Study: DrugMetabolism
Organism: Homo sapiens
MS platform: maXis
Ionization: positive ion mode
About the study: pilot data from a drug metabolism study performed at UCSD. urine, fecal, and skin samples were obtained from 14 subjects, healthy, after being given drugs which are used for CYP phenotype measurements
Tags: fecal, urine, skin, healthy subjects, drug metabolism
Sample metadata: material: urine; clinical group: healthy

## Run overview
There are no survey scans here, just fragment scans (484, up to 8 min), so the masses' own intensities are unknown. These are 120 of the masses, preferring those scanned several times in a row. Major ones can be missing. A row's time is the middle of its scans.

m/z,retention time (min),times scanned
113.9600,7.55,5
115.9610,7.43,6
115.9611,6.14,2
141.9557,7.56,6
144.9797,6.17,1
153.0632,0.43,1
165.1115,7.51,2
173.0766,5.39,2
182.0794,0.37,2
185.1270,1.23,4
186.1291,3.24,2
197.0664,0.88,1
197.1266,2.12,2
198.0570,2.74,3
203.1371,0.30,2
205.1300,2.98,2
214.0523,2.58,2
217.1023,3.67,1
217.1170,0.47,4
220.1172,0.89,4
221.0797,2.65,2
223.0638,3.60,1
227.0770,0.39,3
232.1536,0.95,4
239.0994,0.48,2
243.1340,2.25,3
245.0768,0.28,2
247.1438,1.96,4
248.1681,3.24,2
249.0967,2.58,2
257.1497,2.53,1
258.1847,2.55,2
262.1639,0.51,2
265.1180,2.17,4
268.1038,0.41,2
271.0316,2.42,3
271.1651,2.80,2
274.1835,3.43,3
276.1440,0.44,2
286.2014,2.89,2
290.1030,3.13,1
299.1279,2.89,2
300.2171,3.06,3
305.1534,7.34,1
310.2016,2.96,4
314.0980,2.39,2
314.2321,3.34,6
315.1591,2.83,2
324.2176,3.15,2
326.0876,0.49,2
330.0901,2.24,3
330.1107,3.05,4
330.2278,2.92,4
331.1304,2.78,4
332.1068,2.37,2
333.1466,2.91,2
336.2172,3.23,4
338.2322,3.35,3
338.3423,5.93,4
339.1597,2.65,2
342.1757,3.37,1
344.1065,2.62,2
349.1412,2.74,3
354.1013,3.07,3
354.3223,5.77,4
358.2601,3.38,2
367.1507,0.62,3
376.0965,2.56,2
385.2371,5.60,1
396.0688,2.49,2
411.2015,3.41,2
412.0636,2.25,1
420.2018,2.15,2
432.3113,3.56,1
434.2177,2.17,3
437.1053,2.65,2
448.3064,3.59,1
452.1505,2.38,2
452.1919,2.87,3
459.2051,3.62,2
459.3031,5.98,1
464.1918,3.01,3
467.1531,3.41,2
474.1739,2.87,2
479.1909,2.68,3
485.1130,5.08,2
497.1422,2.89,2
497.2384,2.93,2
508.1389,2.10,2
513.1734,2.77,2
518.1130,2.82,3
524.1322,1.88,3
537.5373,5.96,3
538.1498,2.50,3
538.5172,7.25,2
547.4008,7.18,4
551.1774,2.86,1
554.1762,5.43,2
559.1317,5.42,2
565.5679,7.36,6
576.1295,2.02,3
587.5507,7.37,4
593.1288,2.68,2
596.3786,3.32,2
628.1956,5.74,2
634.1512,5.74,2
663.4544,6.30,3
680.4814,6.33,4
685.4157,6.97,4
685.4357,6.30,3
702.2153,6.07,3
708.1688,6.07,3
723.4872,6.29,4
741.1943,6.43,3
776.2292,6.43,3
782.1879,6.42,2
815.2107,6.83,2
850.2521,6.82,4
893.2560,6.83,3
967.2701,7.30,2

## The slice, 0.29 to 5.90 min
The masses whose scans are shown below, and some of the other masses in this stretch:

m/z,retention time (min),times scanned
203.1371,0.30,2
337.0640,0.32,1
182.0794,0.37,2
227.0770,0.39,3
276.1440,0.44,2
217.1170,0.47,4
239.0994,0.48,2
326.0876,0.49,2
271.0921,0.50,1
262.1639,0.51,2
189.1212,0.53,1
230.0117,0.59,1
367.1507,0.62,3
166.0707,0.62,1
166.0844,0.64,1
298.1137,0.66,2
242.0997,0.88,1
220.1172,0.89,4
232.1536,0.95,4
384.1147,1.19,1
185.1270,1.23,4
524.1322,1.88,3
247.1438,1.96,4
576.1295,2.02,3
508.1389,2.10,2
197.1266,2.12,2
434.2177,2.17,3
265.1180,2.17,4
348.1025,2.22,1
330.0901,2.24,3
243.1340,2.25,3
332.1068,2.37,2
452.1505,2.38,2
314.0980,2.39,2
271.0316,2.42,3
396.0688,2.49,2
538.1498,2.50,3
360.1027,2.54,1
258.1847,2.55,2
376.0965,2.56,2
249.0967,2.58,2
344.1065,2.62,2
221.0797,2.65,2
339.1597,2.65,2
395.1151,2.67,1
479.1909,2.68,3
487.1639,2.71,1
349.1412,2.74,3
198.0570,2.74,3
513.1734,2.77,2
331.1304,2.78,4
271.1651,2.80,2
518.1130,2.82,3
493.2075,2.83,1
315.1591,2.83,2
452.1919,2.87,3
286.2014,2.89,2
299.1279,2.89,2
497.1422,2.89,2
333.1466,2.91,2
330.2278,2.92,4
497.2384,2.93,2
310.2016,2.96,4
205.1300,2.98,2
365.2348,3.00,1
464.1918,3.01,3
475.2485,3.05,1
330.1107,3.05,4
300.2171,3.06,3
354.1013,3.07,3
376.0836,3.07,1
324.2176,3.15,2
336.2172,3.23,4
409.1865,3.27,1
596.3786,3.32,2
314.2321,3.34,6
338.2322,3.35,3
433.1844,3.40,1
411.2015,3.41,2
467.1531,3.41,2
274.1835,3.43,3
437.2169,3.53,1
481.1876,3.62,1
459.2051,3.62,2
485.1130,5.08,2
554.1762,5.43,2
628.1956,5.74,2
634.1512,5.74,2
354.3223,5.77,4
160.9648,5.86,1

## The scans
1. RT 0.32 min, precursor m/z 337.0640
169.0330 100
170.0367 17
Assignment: Composition C10H9N8O6+; not identified further. (p = 0.96)

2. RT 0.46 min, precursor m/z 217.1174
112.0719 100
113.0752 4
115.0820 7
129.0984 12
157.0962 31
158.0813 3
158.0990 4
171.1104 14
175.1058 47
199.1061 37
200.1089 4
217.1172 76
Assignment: [M+H]+ of C9H16N2O4, probably 2,5-Bis(acetylamino)pentanoic acid, CC(=O)NCCCC(NC(C)=O)C(=O)O. (p = 0.87). Likely class: Carboxylic acids and derivatives.
Structure candidates for C9H16N2O4 [M+H]+, most likely first:
- 0.87 2,5-Bis(acetylamino)pentanoic acid, CC(=O)NCCCC(NC(C)=O)C(=O)O
- 0.13 none of these
Peaks:
- 157.0962 C7H13N2O2+ (loss of C2H4O2)
- 171.1104 C8H15N2O2+ (loss of CH2O2)
- 175.1058 C7H15N2O3+ (loss of C2H2O)
- 199.1061 C9H15N2O3+ (loss of H2O)
- 217.1172 C9H17N2O4+ (precursor)

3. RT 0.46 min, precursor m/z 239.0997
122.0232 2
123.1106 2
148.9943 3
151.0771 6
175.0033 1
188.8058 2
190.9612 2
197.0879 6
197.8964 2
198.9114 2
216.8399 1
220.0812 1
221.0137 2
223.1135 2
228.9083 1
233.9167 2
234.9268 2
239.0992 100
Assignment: Elutes with scan 2, and together they fit one molecule, C9H16N2O4, as [M+H]+ there and [M+Na]+ here. The ion is then C9H16N2NaO4+.

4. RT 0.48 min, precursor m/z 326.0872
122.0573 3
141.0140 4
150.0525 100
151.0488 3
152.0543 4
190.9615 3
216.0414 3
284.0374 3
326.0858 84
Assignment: Composition C14H16NO8+; not identified further. (p = 0.97) Likely class: Organooxygen compounds. This scan alone may not settle the call.

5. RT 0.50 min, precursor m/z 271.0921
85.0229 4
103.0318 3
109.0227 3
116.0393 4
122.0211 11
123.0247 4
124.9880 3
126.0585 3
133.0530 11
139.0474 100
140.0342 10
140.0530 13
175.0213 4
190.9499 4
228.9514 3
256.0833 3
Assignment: C11H15N2O6+; most likely C11H14N2O6 as [M+H]+. No structure assigned. (p = 0.75).
Structure candidates for C11H14N2O6 [M+H]+, most likely first:
- 0.12 1 Beta-ribofuranosylpyridin-4-one 3-carboxamide, NC(=O)c1cn(C2OC(CO)C(O)C2O)ccc1=O
- 0.88 none of these
Peaks:
- 140.0342 C6H6NO3+

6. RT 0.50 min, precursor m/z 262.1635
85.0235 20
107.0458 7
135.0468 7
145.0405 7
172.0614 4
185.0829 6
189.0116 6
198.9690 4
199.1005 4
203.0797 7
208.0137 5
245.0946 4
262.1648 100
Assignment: Composition C12H24NO5+; not identified further. This scan alone may not settle the call.

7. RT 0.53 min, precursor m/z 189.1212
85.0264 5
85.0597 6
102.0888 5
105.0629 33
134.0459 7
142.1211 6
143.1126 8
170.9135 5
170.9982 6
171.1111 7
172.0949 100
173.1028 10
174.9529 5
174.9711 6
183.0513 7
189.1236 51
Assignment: C8H17N2O3+; most likely C8H16N2O3 as [M+H]+. No structure assigned. (p = 0.86).
Peaks:
- 85.0264 C4H5O2+
- 171.1111 C8H15N2O2+ (loss of H2O)
- 172.0949 C8H14NO3+ (loss of NH3)
- 189.1236 C8H17N2O3+ (precursor)

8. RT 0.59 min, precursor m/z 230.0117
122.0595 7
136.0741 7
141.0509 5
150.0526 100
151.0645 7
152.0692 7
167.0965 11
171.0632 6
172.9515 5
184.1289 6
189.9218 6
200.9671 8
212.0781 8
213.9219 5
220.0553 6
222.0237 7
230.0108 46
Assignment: Ion formula probably C8H8NO5S+. (p = 0.56).
Peaks:
- 122.0595 C7H8NO+
- 150.0526 C8H8NO2+ (loss of SO3)
- 230.0108 C8H8NO5S+ (precursor)

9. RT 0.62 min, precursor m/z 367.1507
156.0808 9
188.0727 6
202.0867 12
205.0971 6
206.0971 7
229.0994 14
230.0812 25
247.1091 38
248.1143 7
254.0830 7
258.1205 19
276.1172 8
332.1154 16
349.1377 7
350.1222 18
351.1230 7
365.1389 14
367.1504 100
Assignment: [M+H]+ of C17H22N2O7; a weak lead is Tryptophan 2-C-mannoside, NC(Cc1c(C2OC(CO)C(O)C(O)C2O)[nH]c2ccccc12)C(=O)O or something close to it. (p = 0.65).
Structure candidates for C17H22N2O7 [M+H]+, most likely first:
- 0.39 Tryptophan 2-C-mannoside, NC(Cc1c(C2OC(CO)C(O)C(O)C2O)[nH]c2ccccc12)C(=O)O
- 0.09 O=C(O)C1Cc2c([nH]c3ccccc23)C(C(O)C(O)C(O)C(O)CO)N1
- 0.52 none of these
Peaks:
- 156.0808 C11H10N+
- 202.0867 C12H12NO2+
- 205.0971 C11H13N2O2+
- 206.0971 C15H12N+
- 230.0812 C13H12NO3+
- 247.1091 C13H15N2O3+
- 349.1377 C17H21N2O6+ (loss of H2O)
- 350.1222 C17H20NO7+ (loss of NH3)
- 367.1504 C17H23N2O7+ (precursor)

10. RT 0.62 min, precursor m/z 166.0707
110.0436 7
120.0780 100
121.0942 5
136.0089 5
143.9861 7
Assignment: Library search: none. Tentative formulas, best first: C5H12NO5+ 0.24.

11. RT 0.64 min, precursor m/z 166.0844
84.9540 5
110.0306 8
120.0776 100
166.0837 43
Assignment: Ion formula probably C9H12NO2+. This scan alone may not settle the call.

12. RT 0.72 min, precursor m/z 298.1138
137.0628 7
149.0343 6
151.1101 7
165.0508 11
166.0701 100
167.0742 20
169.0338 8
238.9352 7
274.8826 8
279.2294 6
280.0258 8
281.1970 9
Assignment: Ion formula probably C11H16N5O5+. (p = 0.71). Likely class: Purine nucleosides.
Peaks:
- 149.0343 C7H5N2O2+
- 165.0508 C4H9N2O5+
- 169.0338 C5H5N4O3+

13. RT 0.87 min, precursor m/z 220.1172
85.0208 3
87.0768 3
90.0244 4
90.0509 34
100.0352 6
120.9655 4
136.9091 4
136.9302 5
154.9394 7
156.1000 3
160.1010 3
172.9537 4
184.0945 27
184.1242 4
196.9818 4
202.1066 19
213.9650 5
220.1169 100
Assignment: C9H18NO5+; most likely C9H17NO5 as [M+H]+. No structure assigned.

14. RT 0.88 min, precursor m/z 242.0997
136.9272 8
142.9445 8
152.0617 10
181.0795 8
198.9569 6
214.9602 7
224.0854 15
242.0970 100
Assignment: Appears at about the same time as scan 13, and the two masses fit one molecule, C9H17NO5, as [M+H]+ there and [M+Na]+ here. So this ion is probably C9H17NNaO5+.

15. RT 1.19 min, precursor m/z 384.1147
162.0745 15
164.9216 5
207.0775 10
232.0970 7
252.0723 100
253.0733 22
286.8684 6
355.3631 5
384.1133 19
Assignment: S-N6-succinyladenosine, O=C(O)CC(Nc1ncnc2c1ncn2C1OC(CO)C(O)C1O)C(=O)O; C14H17N5O8, [M+H]+. No standard was run. (p = 0.90).
Structure candidates for C14H17N5O8 [M+H]+, most likely first:
- 0.90 S-N6-succinyladenosine, O=C(O)CC(Nc1ncnc2c1ncn2C1OC(CO)C(O)C1O)C(=O)O
- 0.10 none of these
Peaks:
- 162.0745 C6H12NO4+
- 252.0723 C9H10N5O4+ (piece *n1cnc2c(NC(CC(=O)O)C(=O)O)ncnc21)
- 384.1133 C14H18N5O8+ (precursor)

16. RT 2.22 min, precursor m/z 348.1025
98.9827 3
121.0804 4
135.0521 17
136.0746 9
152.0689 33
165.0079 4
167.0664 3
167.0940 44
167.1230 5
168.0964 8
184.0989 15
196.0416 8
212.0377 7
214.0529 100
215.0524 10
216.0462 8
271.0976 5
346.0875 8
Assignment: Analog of 5-hydroxyomeprazole (COc1ccc2[nH]c(S(=O)Cc3ncc(CO)c(OC)c3C)nc2c1); mass difference -14.0157, -CH2. 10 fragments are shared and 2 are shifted. Ion C16H18N3O4S+, neutral C16H17N3O4S. Probably one CH2 fewer (demethylated form or lower homolog); the site is not known. The link is tentative.
Peaks:
- 136.0746 C8H10NO+
- 152.0689 C8H10NO2+
- 196.0416 C9H10NO2S+
- 214.0529 C9H12NO3S+
- 215.0524 C13H11OS+
- 216.0462 C12H10NOS+

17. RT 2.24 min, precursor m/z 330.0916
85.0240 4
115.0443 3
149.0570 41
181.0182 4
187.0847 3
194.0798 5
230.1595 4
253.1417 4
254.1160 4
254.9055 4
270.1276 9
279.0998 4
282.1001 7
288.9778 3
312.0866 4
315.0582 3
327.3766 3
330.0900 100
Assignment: Composition C16H16N3O3S+; not identified further. This ion alone may not settle the call. (p = 0.92).
Peaks:
- 187.0847 C11H11N2O+
- 194.0798 C10H12NO3+
- 254.1160 C16H16NO2+ (loss of N2OS)
- 330.0900 C16H16N3O3S+ (precursor)

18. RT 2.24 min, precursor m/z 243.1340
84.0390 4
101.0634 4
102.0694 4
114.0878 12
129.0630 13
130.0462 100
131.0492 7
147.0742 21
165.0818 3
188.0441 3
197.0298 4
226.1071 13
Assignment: C11H19N2O4+; most likely C11H18N2O4 as [M+H]+. No structure assigned. Much of the strong signal is not assigned to this ion.

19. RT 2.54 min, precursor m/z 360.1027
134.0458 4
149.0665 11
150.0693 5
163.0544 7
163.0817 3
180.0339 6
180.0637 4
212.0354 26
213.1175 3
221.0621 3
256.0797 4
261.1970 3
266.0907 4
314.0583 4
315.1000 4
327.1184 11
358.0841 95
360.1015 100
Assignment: Composition C17H18N3O4S+; not identified further. This scan alone may not settle the call.

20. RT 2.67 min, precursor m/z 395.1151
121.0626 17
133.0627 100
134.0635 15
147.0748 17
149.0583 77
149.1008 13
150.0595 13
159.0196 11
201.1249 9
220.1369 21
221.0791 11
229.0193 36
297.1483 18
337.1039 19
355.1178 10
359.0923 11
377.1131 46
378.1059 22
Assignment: Ion formula probably C19H23O7S+. This ion alone may not settle the call. (p = 0.55).
Peaks:
- 121.0626 C8H9O+
- 133.0627 C9H9O+
- 149.0583 C9H9O2+
- 201.1249 C14H17O+
- 221.0791 C12H13O4+
- 297.1483 C19H21O3+ (loss of H2O4S)
- 359.0923 C19H19O5S+ (loss of 2 H2O)

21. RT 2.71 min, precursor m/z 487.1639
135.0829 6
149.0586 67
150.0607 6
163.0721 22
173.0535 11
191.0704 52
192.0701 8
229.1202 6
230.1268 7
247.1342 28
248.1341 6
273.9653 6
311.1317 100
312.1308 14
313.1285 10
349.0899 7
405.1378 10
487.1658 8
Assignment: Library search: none. Tentative formulas, best first: C23H27N4O6S+ 0.21. Mass differences fit C6H8O6 to 311.1317. By mass alone: 173.0535 C6H9N2O4+.

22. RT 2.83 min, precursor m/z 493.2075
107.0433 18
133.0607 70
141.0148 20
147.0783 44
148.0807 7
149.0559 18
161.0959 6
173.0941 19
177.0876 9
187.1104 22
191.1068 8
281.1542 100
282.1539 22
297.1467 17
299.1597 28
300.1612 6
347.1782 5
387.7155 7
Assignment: C25H33O10+; most likely C25H32O10 as [M+H]+. No structure assigned. (p = 0.94).
Peaks:
- 147.0783 C10H11O+
- 161.0959 C11H13O+
- 173.0941 C12H13O+
- 187.1104 C13H15O+
- 191.1068 C12H15O2+
- 281.1542 C19H21O2+
- 297.1467 C19H21O3+
- 299.1597 C19H23O3+

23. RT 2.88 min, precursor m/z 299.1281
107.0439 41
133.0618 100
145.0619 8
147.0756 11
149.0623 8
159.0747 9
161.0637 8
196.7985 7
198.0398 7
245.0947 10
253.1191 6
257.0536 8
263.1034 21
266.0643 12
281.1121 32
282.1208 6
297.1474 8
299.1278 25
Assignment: Tentatively Enterolactone, O=C1OCC(Cc2cccc(O)c2)C1Cc1cccc(O)c1 (C18H18O4, [M+H]+). Much of the strong signal is not assigned to this ion.

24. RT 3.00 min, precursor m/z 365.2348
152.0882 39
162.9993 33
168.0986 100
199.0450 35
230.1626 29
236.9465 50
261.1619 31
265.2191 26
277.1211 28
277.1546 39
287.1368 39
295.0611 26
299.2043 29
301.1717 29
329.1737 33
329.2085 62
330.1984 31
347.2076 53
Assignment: Composition C21H33O5+; not identified further. This scan alone may not settle the call.

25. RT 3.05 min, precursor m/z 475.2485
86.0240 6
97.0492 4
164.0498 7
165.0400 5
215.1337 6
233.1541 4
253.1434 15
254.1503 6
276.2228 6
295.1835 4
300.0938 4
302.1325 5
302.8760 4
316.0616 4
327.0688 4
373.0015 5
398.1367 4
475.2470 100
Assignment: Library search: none. Formula: undetermined. Mass differences fit C6H12O6 to 295.1835. By mass alone: 97.0492 C3H5N4+, 86.0240 C3H4NO2+.

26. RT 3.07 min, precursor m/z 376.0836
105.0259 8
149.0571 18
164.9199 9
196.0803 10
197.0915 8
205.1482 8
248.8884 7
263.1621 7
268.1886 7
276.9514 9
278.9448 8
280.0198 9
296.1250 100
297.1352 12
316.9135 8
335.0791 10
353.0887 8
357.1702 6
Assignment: C16H19NNaO6S+; most likely C16H19NO6S as [M+Na]+. No structure assigned. This ion alone may not settle the call. (p = 0.91).
Peaks:
- 149.0571 C7H10NaO2+
- 196.0803 C6H14NO6+
- 197.0915 C12H14NaO+
- 296.1250 C16H19NNaO3+ (loss of SO3)

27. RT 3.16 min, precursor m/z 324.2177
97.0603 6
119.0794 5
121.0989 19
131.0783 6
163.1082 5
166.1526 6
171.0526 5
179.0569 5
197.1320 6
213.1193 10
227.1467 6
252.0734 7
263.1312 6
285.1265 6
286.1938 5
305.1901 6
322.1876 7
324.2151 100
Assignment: Ion formula probably C16H31NNaO4+. This ion alone may not settle the call.

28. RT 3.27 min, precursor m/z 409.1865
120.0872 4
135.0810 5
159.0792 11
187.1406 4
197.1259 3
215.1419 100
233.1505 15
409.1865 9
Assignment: C21H29O8+; most likely C21H28O8 as [M+H]+. No structure assigned. This scan alone may not settle the call. (p = 0.71).
Peaks:
- 135.0810 C9H11O+
- 159.0792 C11H11O+
- 215.1419 C15H19O+
- 233.1505 C15H21O2+
- 409.1865 C21H29O8+ (precursor)

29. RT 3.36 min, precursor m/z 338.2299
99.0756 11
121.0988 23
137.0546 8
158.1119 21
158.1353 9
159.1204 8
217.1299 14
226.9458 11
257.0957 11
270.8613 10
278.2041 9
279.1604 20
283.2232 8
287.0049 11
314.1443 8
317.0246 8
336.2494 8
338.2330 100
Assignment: Ion formula probably C19H32NO4+. This scan alone may not settle the call.

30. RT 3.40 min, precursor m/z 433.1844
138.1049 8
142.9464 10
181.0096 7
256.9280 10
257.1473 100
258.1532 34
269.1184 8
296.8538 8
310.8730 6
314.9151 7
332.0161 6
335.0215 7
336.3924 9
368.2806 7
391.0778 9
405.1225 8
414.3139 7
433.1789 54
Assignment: Ion formula probably C21H30NaO8+. This scan alone may not settle the call. (p = 0.78).
Peaks:
- 181.0096 C6H6NaO5+
- 257.1473 C15H22NaO2+
- 433.1789 C21H30NaO8+ (precursor)

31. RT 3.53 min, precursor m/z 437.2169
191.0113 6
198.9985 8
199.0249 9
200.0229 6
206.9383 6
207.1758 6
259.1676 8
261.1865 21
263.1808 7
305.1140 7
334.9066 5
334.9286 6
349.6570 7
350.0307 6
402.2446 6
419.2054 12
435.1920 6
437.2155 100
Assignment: Ion formula probably C21H34NaO8+. This ion alone may not settle the call.

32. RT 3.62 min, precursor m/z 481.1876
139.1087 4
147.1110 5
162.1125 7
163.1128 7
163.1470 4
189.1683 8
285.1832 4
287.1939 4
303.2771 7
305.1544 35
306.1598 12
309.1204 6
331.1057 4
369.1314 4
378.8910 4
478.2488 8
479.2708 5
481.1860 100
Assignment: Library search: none. Formula: undetermined. Mass differences fit C6H8O6 to 305.1544. By mass alone: 147.1110 C6H15N2O2+.

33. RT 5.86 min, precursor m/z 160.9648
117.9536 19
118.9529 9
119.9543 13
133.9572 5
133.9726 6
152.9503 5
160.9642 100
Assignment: Likely inorganic or metal-containing ion. This scan alone may not settle the call. (p = 0.67)

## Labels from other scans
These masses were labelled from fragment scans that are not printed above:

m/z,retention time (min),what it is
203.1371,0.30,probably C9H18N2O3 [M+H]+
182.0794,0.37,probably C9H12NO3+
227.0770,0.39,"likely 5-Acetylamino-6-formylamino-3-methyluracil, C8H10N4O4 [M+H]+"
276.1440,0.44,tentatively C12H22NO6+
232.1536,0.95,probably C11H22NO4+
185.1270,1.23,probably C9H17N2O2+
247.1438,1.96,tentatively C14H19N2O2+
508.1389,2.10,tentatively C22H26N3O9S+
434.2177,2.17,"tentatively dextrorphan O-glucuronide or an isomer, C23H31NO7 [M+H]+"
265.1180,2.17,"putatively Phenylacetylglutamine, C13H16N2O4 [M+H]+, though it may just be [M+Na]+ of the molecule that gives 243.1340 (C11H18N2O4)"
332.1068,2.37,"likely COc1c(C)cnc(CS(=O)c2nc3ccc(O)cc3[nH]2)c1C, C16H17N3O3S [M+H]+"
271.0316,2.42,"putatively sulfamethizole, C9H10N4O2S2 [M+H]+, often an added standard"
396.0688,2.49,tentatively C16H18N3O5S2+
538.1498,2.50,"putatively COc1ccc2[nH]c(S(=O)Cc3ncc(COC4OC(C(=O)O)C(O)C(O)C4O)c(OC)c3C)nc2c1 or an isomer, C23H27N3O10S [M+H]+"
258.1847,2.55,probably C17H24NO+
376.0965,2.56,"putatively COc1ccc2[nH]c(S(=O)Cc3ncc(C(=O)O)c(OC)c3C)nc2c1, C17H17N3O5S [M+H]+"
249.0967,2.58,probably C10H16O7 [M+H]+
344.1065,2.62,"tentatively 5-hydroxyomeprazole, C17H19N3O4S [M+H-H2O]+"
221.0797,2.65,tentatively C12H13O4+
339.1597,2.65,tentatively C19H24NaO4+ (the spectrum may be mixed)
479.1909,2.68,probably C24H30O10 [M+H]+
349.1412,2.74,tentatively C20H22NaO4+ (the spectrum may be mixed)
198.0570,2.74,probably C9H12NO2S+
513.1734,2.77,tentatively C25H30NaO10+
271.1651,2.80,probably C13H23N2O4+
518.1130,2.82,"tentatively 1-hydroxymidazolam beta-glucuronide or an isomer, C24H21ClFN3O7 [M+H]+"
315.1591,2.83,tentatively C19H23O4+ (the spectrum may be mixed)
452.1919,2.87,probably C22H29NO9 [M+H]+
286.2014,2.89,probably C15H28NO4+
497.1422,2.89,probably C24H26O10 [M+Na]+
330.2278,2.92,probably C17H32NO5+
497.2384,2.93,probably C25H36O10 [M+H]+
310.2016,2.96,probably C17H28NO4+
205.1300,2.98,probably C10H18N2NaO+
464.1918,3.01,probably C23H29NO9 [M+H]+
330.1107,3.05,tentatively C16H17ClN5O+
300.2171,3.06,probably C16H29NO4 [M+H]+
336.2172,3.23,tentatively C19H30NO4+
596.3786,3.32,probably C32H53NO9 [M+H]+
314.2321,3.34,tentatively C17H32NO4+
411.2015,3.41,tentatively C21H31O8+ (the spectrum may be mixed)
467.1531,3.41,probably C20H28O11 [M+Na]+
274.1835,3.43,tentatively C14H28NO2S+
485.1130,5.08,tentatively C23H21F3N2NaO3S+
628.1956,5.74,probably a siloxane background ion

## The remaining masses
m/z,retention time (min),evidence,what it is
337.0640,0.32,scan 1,C10H9N8O6+
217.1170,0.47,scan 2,"likely 2,5-Bis(acetylamino)pentanoic acid, C9H16N2O4 [M+H]+"
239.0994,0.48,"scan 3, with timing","probably [M+Na]+ of the molecule that gives 217.1170 (likely 2,5-Bis(acetylamino)pentanoic acid)"
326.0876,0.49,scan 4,probably C14H16NO8+
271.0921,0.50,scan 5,probably C11H14N2O6 [M+H]+
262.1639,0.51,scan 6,probably C12H24NO5+
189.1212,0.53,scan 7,probably C8H16N2O3 [M+H]+
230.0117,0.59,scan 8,tentatively C8H8NO5S+
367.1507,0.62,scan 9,"tentatively Tryptophan 2-C-mannoside or an isomer, C17H22N2O7 [M+H]+"
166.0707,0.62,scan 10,not assigned
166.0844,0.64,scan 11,tentatively C9H12NO2+
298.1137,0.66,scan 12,tentatively C11H16N5O5+
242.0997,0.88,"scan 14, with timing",probably [M+Na]+ of the molecule that gives 220.1172 (C9H17NO5)
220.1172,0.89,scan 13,probably C9H17NO5 [M+H]+
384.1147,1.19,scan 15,"S-N6-succinyladenosine, C14H17N5O8 [M+H]+"
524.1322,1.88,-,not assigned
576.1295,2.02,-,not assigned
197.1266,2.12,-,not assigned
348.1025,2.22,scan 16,C16H18N3O4S+
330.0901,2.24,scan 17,probably C16H16N3O3S+
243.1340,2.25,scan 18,probably C11H18N2O4 [M+H]+ (the spectrum may be mixed)
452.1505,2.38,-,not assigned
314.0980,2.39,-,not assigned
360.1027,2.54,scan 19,probably C17H18N3O4S+
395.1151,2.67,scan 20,tentatively C19H23O7S+
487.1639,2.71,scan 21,not assigned
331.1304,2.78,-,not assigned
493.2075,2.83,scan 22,probably C25H32O10 [M+H]+
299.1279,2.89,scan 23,"tentatively Enterolactone, C18H18O4 [M+H]+ (the spectrum may be mixed)"
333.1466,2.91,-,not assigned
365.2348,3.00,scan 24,probably C21H33O5+
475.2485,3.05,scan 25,not assigned
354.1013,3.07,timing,probably [M+H]+ of the molecule that gives 376.0836 (C16H19NO6S)
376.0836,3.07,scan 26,probably C16H19NO6S [M+Na]+
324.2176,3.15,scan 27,tentatively C16H31NNaO4+
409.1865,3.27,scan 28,probably C21H28O8 [M+H]+
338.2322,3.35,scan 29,tentatively C19H32NO4+
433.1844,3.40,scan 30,tentatively C21H30NaO8+
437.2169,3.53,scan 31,tentatively C21H34NaO8+
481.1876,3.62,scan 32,not assigned
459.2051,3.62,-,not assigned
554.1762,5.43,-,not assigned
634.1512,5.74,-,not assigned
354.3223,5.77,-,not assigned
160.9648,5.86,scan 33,probably an inorganic or metal-containing ion

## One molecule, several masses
- At 0.47 min, 2 masses probably come from one molecule, likely 2,5-Bis(acetylamino)pentanoic acid (C9H16N2O4): 217.1170 [M+H]+ and 239.0994 [M+Na]+.
- At 0.89 min, 2 masses probably come from one molecule, C9H17NO5: 220.1172 [M+H]+ and 242.0997 [M+Na]+.
- At 3.07 min, 2 masses probably come from one molecule, C16H19NO6S: 376.0836 [M+Na]+ and 354.1013 [M+H]+.